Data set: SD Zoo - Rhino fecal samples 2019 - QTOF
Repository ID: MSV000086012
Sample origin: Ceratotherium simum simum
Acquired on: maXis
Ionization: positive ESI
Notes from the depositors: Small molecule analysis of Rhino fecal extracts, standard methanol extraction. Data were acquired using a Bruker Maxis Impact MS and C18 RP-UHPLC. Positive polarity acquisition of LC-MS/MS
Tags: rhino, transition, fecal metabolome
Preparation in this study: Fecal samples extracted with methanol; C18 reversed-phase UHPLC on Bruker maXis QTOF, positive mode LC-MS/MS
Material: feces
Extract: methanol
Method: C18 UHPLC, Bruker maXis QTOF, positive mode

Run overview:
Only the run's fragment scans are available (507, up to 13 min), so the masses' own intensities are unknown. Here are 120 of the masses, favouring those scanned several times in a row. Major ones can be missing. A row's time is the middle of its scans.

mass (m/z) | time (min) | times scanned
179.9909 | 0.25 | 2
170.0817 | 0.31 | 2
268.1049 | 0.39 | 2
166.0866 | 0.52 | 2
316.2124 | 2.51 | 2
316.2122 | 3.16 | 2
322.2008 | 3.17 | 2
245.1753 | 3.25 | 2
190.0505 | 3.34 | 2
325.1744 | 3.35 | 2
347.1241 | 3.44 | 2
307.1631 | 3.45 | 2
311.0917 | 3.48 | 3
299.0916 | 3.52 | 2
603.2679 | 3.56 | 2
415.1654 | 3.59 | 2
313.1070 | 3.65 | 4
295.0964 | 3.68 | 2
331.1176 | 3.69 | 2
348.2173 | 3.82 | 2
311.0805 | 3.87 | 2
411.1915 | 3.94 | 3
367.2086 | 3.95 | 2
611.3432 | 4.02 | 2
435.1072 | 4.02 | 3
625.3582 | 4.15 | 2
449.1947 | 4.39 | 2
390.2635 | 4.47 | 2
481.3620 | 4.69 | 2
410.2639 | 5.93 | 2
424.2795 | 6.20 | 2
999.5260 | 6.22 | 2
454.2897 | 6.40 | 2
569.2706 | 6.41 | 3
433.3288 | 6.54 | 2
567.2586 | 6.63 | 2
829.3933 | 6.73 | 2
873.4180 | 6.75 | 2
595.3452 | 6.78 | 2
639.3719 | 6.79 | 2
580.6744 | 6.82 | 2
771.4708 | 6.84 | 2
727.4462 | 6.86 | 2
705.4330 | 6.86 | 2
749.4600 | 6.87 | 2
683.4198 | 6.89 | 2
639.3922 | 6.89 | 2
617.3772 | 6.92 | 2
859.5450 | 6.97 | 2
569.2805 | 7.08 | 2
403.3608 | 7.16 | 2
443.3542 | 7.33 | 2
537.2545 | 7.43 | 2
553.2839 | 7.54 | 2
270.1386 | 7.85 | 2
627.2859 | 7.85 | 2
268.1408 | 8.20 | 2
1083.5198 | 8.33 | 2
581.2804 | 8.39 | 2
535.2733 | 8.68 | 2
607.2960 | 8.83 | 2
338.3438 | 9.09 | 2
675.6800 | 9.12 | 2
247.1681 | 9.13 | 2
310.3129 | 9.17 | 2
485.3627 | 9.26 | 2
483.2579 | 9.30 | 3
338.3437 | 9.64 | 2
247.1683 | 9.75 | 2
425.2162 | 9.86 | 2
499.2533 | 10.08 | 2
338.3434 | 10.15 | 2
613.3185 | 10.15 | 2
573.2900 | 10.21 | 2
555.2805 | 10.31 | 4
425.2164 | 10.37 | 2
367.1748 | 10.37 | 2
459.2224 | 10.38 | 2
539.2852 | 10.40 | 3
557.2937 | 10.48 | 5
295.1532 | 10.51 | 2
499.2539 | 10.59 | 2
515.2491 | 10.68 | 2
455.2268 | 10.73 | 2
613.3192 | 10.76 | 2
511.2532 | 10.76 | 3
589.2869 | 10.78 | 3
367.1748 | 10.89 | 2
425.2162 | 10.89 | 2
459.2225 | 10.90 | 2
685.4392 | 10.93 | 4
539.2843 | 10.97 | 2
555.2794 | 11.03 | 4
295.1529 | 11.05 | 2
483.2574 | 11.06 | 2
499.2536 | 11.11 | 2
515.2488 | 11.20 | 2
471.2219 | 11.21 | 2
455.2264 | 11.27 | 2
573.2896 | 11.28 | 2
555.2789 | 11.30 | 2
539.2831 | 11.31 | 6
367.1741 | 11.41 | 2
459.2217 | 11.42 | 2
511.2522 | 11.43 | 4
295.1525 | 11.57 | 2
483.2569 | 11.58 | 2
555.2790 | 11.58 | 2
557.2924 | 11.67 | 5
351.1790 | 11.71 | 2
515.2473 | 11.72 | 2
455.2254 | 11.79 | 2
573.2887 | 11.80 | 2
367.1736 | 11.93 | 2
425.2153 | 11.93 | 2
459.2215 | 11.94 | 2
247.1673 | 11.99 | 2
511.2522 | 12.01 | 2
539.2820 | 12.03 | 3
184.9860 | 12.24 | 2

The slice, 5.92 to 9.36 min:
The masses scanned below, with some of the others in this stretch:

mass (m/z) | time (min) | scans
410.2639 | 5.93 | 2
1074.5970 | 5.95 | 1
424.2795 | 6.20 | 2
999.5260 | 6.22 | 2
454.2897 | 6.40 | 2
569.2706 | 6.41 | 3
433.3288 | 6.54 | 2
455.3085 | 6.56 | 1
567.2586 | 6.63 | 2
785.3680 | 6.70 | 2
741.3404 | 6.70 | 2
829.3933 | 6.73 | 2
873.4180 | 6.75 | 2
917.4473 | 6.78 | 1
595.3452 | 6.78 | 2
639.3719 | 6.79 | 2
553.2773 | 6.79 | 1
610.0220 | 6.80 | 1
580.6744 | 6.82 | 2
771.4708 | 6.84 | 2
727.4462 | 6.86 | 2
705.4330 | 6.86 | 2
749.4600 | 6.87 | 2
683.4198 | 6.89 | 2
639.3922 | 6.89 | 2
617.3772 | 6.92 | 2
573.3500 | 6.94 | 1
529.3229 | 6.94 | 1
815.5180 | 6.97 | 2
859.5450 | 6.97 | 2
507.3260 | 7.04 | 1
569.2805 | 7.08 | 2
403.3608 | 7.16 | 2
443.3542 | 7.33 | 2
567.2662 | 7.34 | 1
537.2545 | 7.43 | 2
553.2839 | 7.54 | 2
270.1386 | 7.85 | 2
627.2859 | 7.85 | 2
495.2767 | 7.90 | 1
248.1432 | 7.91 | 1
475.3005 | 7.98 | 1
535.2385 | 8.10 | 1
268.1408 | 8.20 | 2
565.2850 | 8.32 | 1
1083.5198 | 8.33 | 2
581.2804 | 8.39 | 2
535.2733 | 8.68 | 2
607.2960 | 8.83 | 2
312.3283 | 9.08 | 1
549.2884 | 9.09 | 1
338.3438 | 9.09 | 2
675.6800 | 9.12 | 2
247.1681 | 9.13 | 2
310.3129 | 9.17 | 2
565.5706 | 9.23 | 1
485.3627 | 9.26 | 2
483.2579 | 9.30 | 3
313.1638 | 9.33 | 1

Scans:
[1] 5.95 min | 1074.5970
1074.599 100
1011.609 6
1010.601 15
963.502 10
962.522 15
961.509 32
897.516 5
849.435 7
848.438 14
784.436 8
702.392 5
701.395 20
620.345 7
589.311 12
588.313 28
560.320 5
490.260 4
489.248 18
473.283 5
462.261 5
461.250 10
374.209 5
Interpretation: Ion C56H84N9O10S+, likely [M+H]+ of C56H83N9O10S; structure open. Confidence 0.74.
Ranked candidates for C56H83N9O10S [M+H]+:
  CCC(C)C1N=C(O)C(CC(C)C)N=C(O)C(CC[S+](C)[O-])N=C(O)C(C(C)CC)N=C(O)C(C(C)C)N=C(O)C(Cc2ccccc2)N=C(O)C(Cc2ccccc2)N=C(O)C2CCCN2C(=O)C2CCCN2C1=O: 39%
  Cyclolinopeptide C, CCC(C)C1NC(=O)C(CC[S+](C)[O-])NC(=O)C(C(C)CC)NC(=O)C(C(C)C)NC(=O)C(Cc2ccccc2)NC(=O)C(Cc2ccccc2)NC(=O)C2CCCN2C(=O)C2CCCN2C(=O)C(C(C)CC)NC1=O: 6%
  something else: 55%

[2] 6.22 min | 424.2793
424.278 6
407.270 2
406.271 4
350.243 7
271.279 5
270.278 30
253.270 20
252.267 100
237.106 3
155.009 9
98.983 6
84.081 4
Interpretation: Tentatively the lipid LPE O-15:1 (C20H42NO6P, [M+H]+). Confidence 0.85.
Assigned peaks:
  m/z 84.081 C5H10N+
  m/z 98.983 H4O4P+
  m/z 252.267 C17H34N+
  m/z 270.278 C17H36NO+
  m/z 350.243 C17H37NO4P+ loss of C3H6O2

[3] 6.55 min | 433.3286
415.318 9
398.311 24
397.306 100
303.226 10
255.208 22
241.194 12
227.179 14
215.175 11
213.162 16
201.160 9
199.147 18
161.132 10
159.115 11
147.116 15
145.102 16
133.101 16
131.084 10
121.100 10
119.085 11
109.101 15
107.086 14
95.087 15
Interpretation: The ion is C27H45O4+.

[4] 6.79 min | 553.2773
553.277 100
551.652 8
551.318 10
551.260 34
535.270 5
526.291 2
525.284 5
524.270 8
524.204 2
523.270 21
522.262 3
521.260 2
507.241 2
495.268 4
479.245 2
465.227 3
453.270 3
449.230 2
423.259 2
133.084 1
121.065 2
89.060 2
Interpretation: Ion formula probably C30H42NaO8+. This scan alone may not settle the call.

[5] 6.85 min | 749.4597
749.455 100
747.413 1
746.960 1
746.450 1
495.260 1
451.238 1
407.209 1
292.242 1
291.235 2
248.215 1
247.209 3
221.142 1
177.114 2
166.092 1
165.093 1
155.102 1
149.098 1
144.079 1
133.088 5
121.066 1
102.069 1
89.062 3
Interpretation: Ion formula probably C34H69O17+. This scan alone may not settle the call. Confidence 0.65.
Assigned peaks:
  m/z 89.062 C4H9O2+
  m/z 121.066 C8H9O+
  m/z 133.088 C6H13O3+
  m/z 149.098 C10H13O+
  m/z 165.093 C10H13O2+
  m/z 177.114 C8H17O4+
  m/z 221.142 C10H21O5+
  m/z 247.209 C17H27O+
  m/z 291.235 C19H31O2+
  m/z 407.209 C22H31O7+
  m/z 749.455 C34H69O17+ (precursor)

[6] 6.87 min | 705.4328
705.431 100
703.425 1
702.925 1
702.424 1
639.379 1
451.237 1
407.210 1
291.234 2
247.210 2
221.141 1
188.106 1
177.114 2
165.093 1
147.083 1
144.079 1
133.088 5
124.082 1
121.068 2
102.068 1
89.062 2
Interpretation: Ion formula probably C32H65O16+. This scan alone may not settle the call.

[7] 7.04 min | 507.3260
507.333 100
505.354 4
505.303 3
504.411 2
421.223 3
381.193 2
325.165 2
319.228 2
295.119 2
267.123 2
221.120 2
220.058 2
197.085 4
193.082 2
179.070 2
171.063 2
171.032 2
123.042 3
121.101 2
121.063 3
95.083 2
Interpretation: Ion formula probably C27H48NaO7+. Another ion of the same compound would help confirm this. Confidence 0.51.
Assigned peaks:
  m/z 121.063 C6H10NaO+
  m/z 121.101 C9H13+
  m/z 171.063 C6H12NaO4+
  m/z 221.120 C13H17O3+
  m/z 295.119 C13H20NaO6+
  m/z 381.193 C18H30NaO7+
  m/z 421.223 C21H34NaO7+ loss of C6H14
  m/z 507.333 C27H48NaO7+ (precursor)

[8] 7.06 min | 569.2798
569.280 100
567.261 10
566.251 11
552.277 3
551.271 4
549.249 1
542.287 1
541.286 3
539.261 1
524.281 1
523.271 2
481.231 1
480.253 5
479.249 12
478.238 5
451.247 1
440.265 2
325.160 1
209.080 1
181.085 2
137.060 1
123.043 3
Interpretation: Ion formula probably C33H37N4O5+. This scan alone may not settle the call. Confidence 0.72.
Assigned peaks:
  m/z 440.265 C30H34NO2+
  m/z 479.249 C30H31N4O2+ loss of C3H6O3
  m/z 481.231 C29H29N4O3+ loss of C4H8O2
  m/z 523.271 C32H35N4O3+ loss of CH2O2
  m/z 541.286 C32H37N4O4+ loss of CO
  m/z 551.271 C33H35N4O4+ loss of H2O
  m/z 569.280 C33H37N4O5+ (precursor)

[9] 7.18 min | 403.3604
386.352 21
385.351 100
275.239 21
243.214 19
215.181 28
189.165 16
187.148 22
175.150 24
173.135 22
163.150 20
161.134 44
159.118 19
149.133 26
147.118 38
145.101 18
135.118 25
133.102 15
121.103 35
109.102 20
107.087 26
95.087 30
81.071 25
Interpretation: Ion formula probably C27H47O2+. Confidence 0.88. Likely class: Steroids and steroid derivatives.
Assigned peaks:
  m/z 81.071 C6H9+
  m/z 95.087 C7H11+
  m/z 107.087 C8H11+
  m/z 109.102 C8H13+
  m/z 121.103 C9H13+
  m/z 133.102 C10H13+
  m/z 135.118 C10H15+
  m/z 145.101 C11H13+
  m/z 147.118 C11H15+
  m/z 149.133 C11H17+
  m/z 159.118 C12H15+
  m/z 161.134 C12H17+
  m/z 163.150 C12H19+
  m/z 173.135 C13H17+
  m/z 175.150 C13H19+
  m/z 187.148 C14H19+
  m/z 189.165 C14H21+
  m/z 215.181 C16H23+
  m/z 243.214 C18H27+
  m/z 275.239 C19H31O+
  m/z 385.351 C27H45O+ loss of H2O
Ranked candidates:
  CC(CO)CCCC(C)C1CCC2C3CC(O)C4CC(O)CCC4(C)C3CCC12C as [M+H-H2O]+: 7%
  26-hydroxycholesterol, CC(CO)CCCC(C)C1CCC2C3CC=C4CC(O)CCC4(C)C3CCC12C as [M+H]+: 7%
  25-Hydroxycholesterol, CC(CCCC(C)(C)O)C1CCC2C3CC=C4CC(O)CCC4(C)C3CCC12C as [M+H]+: 4%
  CC(CO)CCCC(C)C1CC(O)C2C3CCC4CC(O)CCC4(C)C3CCC12C as [M+H-H2O]+: 4%
  CC(CO)CCCC(C)C1CCC2C3CCC4CC(O)CCC4(C)C3CC(O)C12C as [M+H-H2O]+ (in silico): 3%
  something else: 75%

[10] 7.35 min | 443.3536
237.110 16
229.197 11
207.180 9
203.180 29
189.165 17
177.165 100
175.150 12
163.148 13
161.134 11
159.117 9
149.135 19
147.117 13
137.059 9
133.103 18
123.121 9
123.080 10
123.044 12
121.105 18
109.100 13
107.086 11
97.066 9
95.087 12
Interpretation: Ion C29H47O3+, likely [M+H]+ of C29H46O3; structure open. Confidence 0.81. Likely class: Prenol lipids.
Assigned peaks:
  m/z 95.087 C7H11+
  m/z 97.066 C6H9O+
  m/z 107.086 C8H11+
  m/z 123.080 C8H11O+
  m/z 133.103 C10H13+
  m/z 147.117 C11H15+
  m/z 159.117 C12H15+
  m/z 161.134 C12H17+
  m/z 163.148 C12H19+
  m/z 175.150 C13H19+
  m/z 177.165 C13H21+
  m/z 189.165 C14H21+
  m/z 203.180 C15H23+
  m/z 229.197 C17H25+

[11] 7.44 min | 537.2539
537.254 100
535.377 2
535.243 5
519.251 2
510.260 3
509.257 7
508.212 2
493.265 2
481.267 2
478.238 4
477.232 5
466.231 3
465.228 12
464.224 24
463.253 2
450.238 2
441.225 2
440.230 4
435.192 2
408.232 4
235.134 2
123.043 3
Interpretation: Ion C32H33N4O4+, likely [M+H]+ of C32H32N4O4; structure open. Confidence 0.74.
Assigned peaks:
  m/z 235.134 C14H19O3+
  m/z 463.253 C30H31N4O+ loss of C2H2O3
  m/z 464.224 C31H30NO3+ loss of CH3N3O
  m/z 477.232 C30H29N4O2+ loss of C2H4O2
  m/z 481.267 C30H33N4O2+ loss of C2O2
  m/z 493.265 C31H33N4O2+ loss of CO2
  m/z 509.257 C31H33N4O3+ loss of CO
  m/z 537.254 C32H33N4O4+ (precursor)
Ranked candidates for C32H32N4O4 [M+H]+:
  C=Cc1c(C)c2cc3nc(cc4[nH]c(cc5nc(cc1[nH]2)C(C)=C5CC)c(C)c4C(=O)O)C(CCC(=O)O)=C3C: 10%
  CCC1=C(C)C2=CC3=NC(=CC4=NC(=CC5=NC(=CC1=N2)C(C)=C5)C(C)=C4CCC(=O)O)C(CCC(=O)O)=C3C: 6%
  something else: 84%

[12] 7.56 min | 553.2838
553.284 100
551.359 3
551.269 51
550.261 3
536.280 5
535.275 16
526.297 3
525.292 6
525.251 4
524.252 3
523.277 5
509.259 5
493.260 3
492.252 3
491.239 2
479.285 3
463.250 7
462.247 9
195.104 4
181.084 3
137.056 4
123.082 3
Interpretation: Ion formula probably C30H42NaO8+. This scan alone may not settle the call.

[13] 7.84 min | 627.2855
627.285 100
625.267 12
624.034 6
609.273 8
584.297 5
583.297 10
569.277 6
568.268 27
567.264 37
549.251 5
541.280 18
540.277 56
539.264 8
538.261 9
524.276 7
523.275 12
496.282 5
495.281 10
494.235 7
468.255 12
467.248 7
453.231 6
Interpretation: Ion formula probably C35H39N4O7+. This scan alone may not settle the call. Confidence 0.70.
Assigned peaks:
  m/z 496.282 C33H38NO3+
  m/z 539.264 C32H35N4O4+ loss of C3H4O3
  m/z 549.251 C33H33N4O4+ loss of C2H6O3
  m/z 567.264 C33H35N4O5+ loss of C2H4O2
  m/z 569.277 C33H37N4O5+ loss of C2H2O2
  m/z 583.297 C34H39N4O5+ loss of CO2
  m/z 609.273 C35H37N4O6+ loss of H2O
  m/z 627.285 C35H39N4O7+ (precursor)
Ranked candidates for C35H38N4O7 [M+H]+:
  CCC1c2cc3[nH]c4c(c3C)C(=O)C(O)(C(=O)OC)c4c3nc(cc4[nH]c(cc(n2)C1C)c(C(C)=O)c4C)C(C)C3CCC(=O)O: 25%
  something else: 75%

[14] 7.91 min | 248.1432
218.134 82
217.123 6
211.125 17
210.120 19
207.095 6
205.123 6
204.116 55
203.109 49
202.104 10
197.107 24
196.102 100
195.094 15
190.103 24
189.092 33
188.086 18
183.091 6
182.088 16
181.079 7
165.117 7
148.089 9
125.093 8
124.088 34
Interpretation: Probably not a sample metabolite as such: calcium adduct ion, CaC9H24N2O3+. Confidence 0.51.

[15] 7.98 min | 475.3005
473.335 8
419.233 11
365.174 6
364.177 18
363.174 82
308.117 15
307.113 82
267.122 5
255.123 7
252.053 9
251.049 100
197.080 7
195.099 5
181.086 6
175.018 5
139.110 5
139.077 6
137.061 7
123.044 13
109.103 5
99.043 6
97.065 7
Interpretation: Ion C28H44O4P+, likely [M+H]+ of C28H43O4P; structure open. Confidence 0.86. Likely class: Organic phosphoric acids and derivatives.
Assigned peaks:
  m/z 97.065 C6H9O+
  m/z 109.103 C8H13+
  m/z 307.113 C16H20O4P+
  m/z 363.174 C20H28O4P+
  m/z 419.233 C24H36O4P+ loss of C4H8

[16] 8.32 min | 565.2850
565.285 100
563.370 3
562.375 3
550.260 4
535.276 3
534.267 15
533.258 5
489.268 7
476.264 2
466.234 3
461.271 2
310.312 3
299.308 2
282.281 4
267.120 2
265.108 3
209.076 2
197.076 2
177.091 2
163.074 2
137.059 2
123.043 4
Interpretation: Ion formula probably C34H37N4O4+. This scan alone may not settle the call. Confidence 0.69.
Assigned peaks:
  m/z 177.091 C11H13O2+
  m/z 265.108 C15H13N4O+
  m/z 267.120 C21H15+
  m/z 466.234 C33H28N3+
  m/z 476.264 C33H34NO2+ loss of CH3N3O2
  m/z 489.268 C32H33N4O+ loss of C2H4O3
  m/z 533.258 C33H33N4O3+ loss of CH4O
  m/z 535.276 C33H35N4O3+ loss of CH2O
  m/z 565.285 C34H37N4O4+ (precursor)
Ranked candidates for C34H36N4O4 [M+H]+:
  CCCCc1nc(C)n(-c2ccc3c(c2)C(O)CC3)c(=O)c1Cc1ccc(-c2ccccc2C(=NOC)NC=O)cc1: 22%
  C=Cc1c2[nH]c(c1C)C=C1NC(=C3c4[nH]c(c(C)c4C(=O)C3C(=O)OC)C=c3[nH]c(c(C=O)c3CC)=C2)C(CC)C1C: 6%
  something else: 72%

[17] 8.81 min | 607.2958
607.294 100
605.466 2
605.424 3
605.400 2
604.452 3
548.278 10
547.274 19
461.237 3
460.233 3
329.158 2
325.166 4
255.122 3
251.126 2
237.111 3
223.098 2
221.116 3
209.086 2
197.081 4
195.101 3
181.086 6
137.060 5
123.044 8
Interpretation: Ion formula probably C36H39N4O5+. This scan alone may not settle the call. Confidence 0.66.
Assigned peaks:
  m/z 251.126 C14H19O4+
  m/z 325.166 C18H21N4O2+
  m/z 329.158 C23H21O2+
  m/z 460.233 C32H30NO2+
  m/z 461.237 C30H29N4O+
  m/z 547.274 C34H35N4O3+ loss of C2H4O2
  m/z 607.294 C36H39N4O5+ (precursor)

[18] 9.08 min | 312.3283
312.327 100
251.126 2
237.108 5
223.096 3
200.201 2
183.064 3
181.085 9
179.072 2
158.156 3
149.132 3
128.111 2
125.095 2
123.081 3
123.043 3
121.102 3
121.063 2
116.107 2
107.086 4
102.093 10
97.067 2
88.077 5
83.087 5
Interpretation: Ion C20H42NO+, likely [M+H]+ of C20H41NO; structure open. This scan alone may not settle the call. Confidence 0.76.
Assigned peaks:
  m/z 83.087 C6H11+
  m/z 88.077 C4H10NO+
  m/z 97.067 C6H9O+
  m/z 102.093 C5H12NO+
  m/z 107.086 C8H11+
  m/z 116.107 C6H14NO+
  m/z 121.102 C9H13+
  m/z 125.095 C8H13O+
  m/z 149.132 C11H17+
  m/z 158.156 C9H20NO+
  m/z 200.201 C12H26NO+
  m/z 312.327 C20H42NO+ (precursor)
Ranked candidates for C20H41NO [M+H]+:
  Icosanamide, CCCCCCCCCCCCCCCCCCCC(N)=O: 25%
  something else: 75%

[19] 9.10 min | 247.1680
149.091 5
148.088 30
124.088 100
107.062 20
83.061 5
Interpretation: Ion formula probably C12H19N6+. This scan alone may not settle the call. Confidence 0.73.
Assigned peaks:
  m/z 83.061 C4H7N2+
  m/z 107.062 C6H7N2+
  m/z 124.088 C6H10N3+
  m/z 148.088 C8H10N3+ loss of C4H9N3

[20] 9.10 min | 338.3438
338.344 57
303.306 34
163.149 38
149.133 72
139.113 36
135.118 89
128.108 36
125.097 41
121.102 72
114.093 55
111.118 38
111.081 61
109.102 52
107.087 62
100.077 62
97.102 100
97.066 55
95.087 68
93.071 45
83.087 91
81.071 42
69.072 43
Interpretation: Tentatively the lipid FA 22:1 amide (C22H43NO, [M+H]+). Confidence 0.51.
Assigned peaks:
  m/z 69.072 C5H9+
  m/z 81.071 C6H9+
  m/z 83.087 C6H11+
  m/z 93.071 C7H9+
  m/z 95.087 C7H11+
  m/z 97.066 C6H9O+
  m/z 97.102 C7H13+
  m/z 100.077 C5H10NO+
  m/z 107.087 C8H11+
  m/z 109.102 C8H13+
  m/z 111.081 C7H11O+
  m/z 111.118 C8H15+
  m/z 114.093 C6H12NO+
  m/z 121.102 C9H13+
  m/z 125.097 C8H13O+
  m/z 128.108 C7H14NO+
  m/z 135.118 C10H15+
  m/z 139.113 C9H15O+
  m/z 149.133 C11H17+
  m/z 163.149 C12H19+
  m/z 303.306 C22H39+ loss of H2O + NH3
  m/z 338.344 C22H44NO+ (precursor)

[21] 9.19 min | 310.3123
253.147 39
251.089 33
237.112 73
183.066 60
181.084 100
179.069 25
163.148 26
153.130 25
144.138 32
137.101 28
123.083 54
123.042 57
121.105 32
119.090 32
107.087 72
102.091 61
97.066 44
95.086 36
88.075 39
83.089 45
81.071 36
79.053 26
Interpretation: Ion formula probably C20H40NO+. This scan alone may not settle the call. Some main peaks are unassigned, so the spectrum may be mixed.

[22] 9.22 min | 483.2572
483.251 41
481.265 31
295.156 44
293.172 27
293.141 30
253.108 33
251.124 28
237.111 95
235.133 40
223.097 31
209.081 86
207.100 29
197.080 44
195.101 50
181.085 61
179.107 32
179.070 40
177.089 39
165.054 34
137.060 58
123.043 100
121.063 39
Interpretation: Ion formula probably C23H40NaO9+. This scan alone may not settle the call. Confidence 0.69.
Assigned peaks:
  m/z 121.063 C6H10NaO+
  m/z 177.089 C9H14NaO2+
  m/z 251.124 C12H20NaO4+
  m/z 293.172 C15H26NaO4+
  m/z 295.156 C16H23O5+

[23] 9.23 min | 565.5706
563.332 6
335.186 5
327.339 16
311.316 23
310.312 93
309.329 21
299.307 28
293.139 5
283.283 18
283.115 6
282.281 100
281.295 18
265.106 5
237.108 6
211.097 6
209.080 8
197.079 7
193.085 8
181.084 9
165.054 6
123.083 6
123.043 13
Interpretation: Ion formula probably C36H73N2O2+. This scan alone may not settle the call. Confidence 0.67.
Assigned peaks:
  m/z 123.083 C8H11O+
  m/z 281.295 C18H37N2+
  m/z 282.281 C18H36NO+
  m/z 299.307 C18H39N2O+
  m/z 309.329 C20H41N2+
  m/z 310.312 C20H40NO+
  m/z 327.339 C20H43N2O+
Ranked candidates for C36H72N2O2 [M+H]+:
  N-[2-(hexadecanoylamino)ethyl]octadecanamide, CCCCCCCCCCCCCCCCCC(=O)NCCNC(=O)CCCCCCCCCCCCCCC: 13%
  N-[4-(hexadecanoylamino)butyl]hexadecanamide, CCCCCCCCCCCCCCCC(=O)NCCCCNC(=O)CCCCCCCCCCCCCCC: 9%
  something else: 78%

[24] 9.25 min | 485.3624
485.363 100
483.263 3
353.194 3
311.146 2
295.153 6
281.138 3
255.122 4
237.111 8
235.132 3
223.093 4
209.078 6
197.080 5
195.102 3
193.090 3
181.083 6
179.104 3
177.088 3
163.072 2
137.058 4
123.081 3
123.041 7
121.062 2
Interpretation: Ion formula probably C29H50NaO4+. Another ion of the same compound would help confirm this. Confidence 0.89.
Assigned peaks:
  m/z 121.062 C6H10NaO+
  m/z 123.081 C8H11O+
  m/z 163.072 C8H12NaO2+
  m/z 177.088 C9H14NaO2+
  m/z 179.104 C9H16NaO2+
  m/z 223.093 C10H16NaO4+
  m/z 485.363 C29H50NaO4+ (precursor)

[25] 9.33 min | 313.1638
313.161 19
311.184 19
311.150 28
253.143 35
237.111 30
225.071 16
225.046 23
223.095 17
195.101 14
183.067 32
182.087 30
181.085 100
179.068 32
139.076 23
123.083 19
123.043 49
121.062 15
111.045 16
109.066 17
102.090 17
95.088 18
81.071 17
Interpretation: Ion C14H26NaO6+, likely [M+Na]+ of C14H26O6; structure open. Confidence 0.71.
Assigned peaks:
  m/z 81.071 C6H9+
  m/z 95.088 C7H11+
  m/z 109.066 C7H9O+
  m/z 111.045 C6H7O2+
  m/z 121.062 C6H10NaO+
  m/z 139.076 C8H11O2+
  m/z 223.095 C10H16NaO4+ loss of C4H10O2
  m/z 253.143 C12H22NaO4+ loss of C2H4O2
  m/z 313.161 C14H26NaO6+ (precursor)

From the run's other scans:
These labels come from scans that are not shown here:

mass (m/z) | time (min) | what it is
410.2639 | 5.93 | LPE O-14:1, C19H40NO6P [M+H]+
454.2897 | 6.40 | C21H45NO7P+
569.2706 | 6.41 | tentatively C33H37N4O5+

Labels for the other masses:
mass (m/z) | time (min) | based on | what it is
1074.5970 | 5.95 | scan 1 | probably C56H83N9O10S [M+H]+
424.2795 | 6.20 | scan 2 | tentatively LPE O-15:1, C20H42NO6P [M+H]+
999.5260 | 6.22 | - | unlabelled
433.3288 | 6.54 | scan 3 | probably C27H45O4+
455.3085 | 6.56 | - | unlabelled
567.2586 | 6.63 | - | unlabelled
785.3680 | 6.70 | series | probably an ethoxylated polymer, one of a series with steps of C2H4O
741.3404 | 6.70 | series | probably an ethoxylated polymer, one of a series with steps of C2H4O
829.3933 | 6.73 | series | probably an ethoxylated polymer, one of a series with steps of C2H4O
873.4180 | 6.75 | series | probably an ethoxylated polymer, one of a series with steps of C2H4O
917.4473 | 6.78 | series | probably an ethoxylated polymer, one of a series with steps of C2H4O
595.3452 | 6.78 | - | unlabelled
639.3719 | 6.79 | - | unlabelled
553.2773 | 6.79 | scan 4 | tentatively C30H42NaO8+
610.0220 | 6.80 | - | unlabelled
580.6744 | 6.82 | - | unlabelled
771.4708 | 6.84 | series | probably an ethoxylated polymer, one of a series with steps of C2H4O
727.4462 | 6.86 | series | probably an ethoxylated polymer, one of a series with steps of C2H4O
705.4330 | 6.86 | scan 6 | tentatively C32H65O16+, in a PEG-type series, so probably a contaminant
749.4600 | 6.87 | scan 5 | tentatively C34H69O17+, in a PEG-type series, so probably a contaminant
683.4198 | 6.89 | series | probably an ethoxylated polymer, one of a series with steps of C2H4O
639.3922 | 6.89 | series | probably an ethoxylated polymer, one of a series with steps of C2H4O
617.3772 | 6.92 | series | probably an ethoxylated polymer, one of a series with steps of C2H4O
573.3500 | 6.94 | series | probably an ethoxylated polymer, one of a series with steps of C2H4O
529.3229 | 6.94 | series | probably an ethoxylated polymer, one of a series with steps of C2H4O
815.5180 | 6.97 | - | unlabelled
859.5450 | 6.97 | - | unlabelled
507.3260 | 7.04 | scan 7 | tentatively C27H48NaO7+
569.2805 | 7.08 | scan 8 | tentatively C33H37N4O5+
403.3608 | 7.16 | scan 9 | tentatively C27H47O2+
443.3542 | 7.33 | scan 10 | probably C29H46O3 [M+H]+
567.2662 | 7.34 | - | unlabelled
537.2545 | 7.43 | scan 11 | probably C32H32N4O4 [M+H]+
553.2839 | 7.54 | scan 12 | tentatively C30H42NaO8+
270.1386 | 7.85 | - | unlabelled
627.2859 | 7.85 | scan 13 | tentatively C35H39N4O7+
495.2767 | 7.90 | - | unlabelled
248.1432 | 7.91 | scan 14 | probably a calcium adduct ion
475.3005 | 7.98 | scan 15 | probably C28H43O4P [M+H]+
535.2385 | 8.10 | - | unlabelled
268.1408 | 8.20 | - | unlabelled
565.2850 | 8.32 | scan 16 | tentatively C34H37N4O4+
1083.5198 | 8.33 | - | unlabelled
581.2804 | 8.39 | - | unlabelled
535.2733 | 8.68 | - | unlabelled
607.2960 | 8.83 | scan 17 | tentatively C36H39N4O5+
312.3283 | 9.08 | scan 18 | probably C20H41NO [M+H]+
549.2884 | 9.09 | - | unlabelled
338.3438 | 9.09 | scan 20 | tentatively FA 22:1 amide, C22H43NO [M+H]+, usually a lab contaminant
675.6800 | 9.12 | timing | probably [2M+H]+ of the molecule that gives 338.3438 (tentatively FA 22:1 amide), usually a lab contaminant
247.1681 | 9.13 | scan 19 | tentatively C12H19N6+
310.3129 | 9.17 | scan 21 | tentatively C20H40NO+ (the spectrum may be mixed)
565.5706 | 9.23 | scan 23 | tentatively C36H73N2O2+
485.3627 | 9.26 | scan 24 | tentatively C29H50NaO4+
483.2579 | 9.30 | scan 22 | tentatively C23H40NaO9+
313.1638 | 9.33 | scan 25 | probably C14H26O6 [M+Na]+

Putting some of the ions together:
- At 9.09 min, 2 masses probably come from one molecule, tentatively FA 22:1 amide (C22H43NO), usually a lab contaminant: 338.3438 [M+H]+ and 675.6800 [2M+H]+.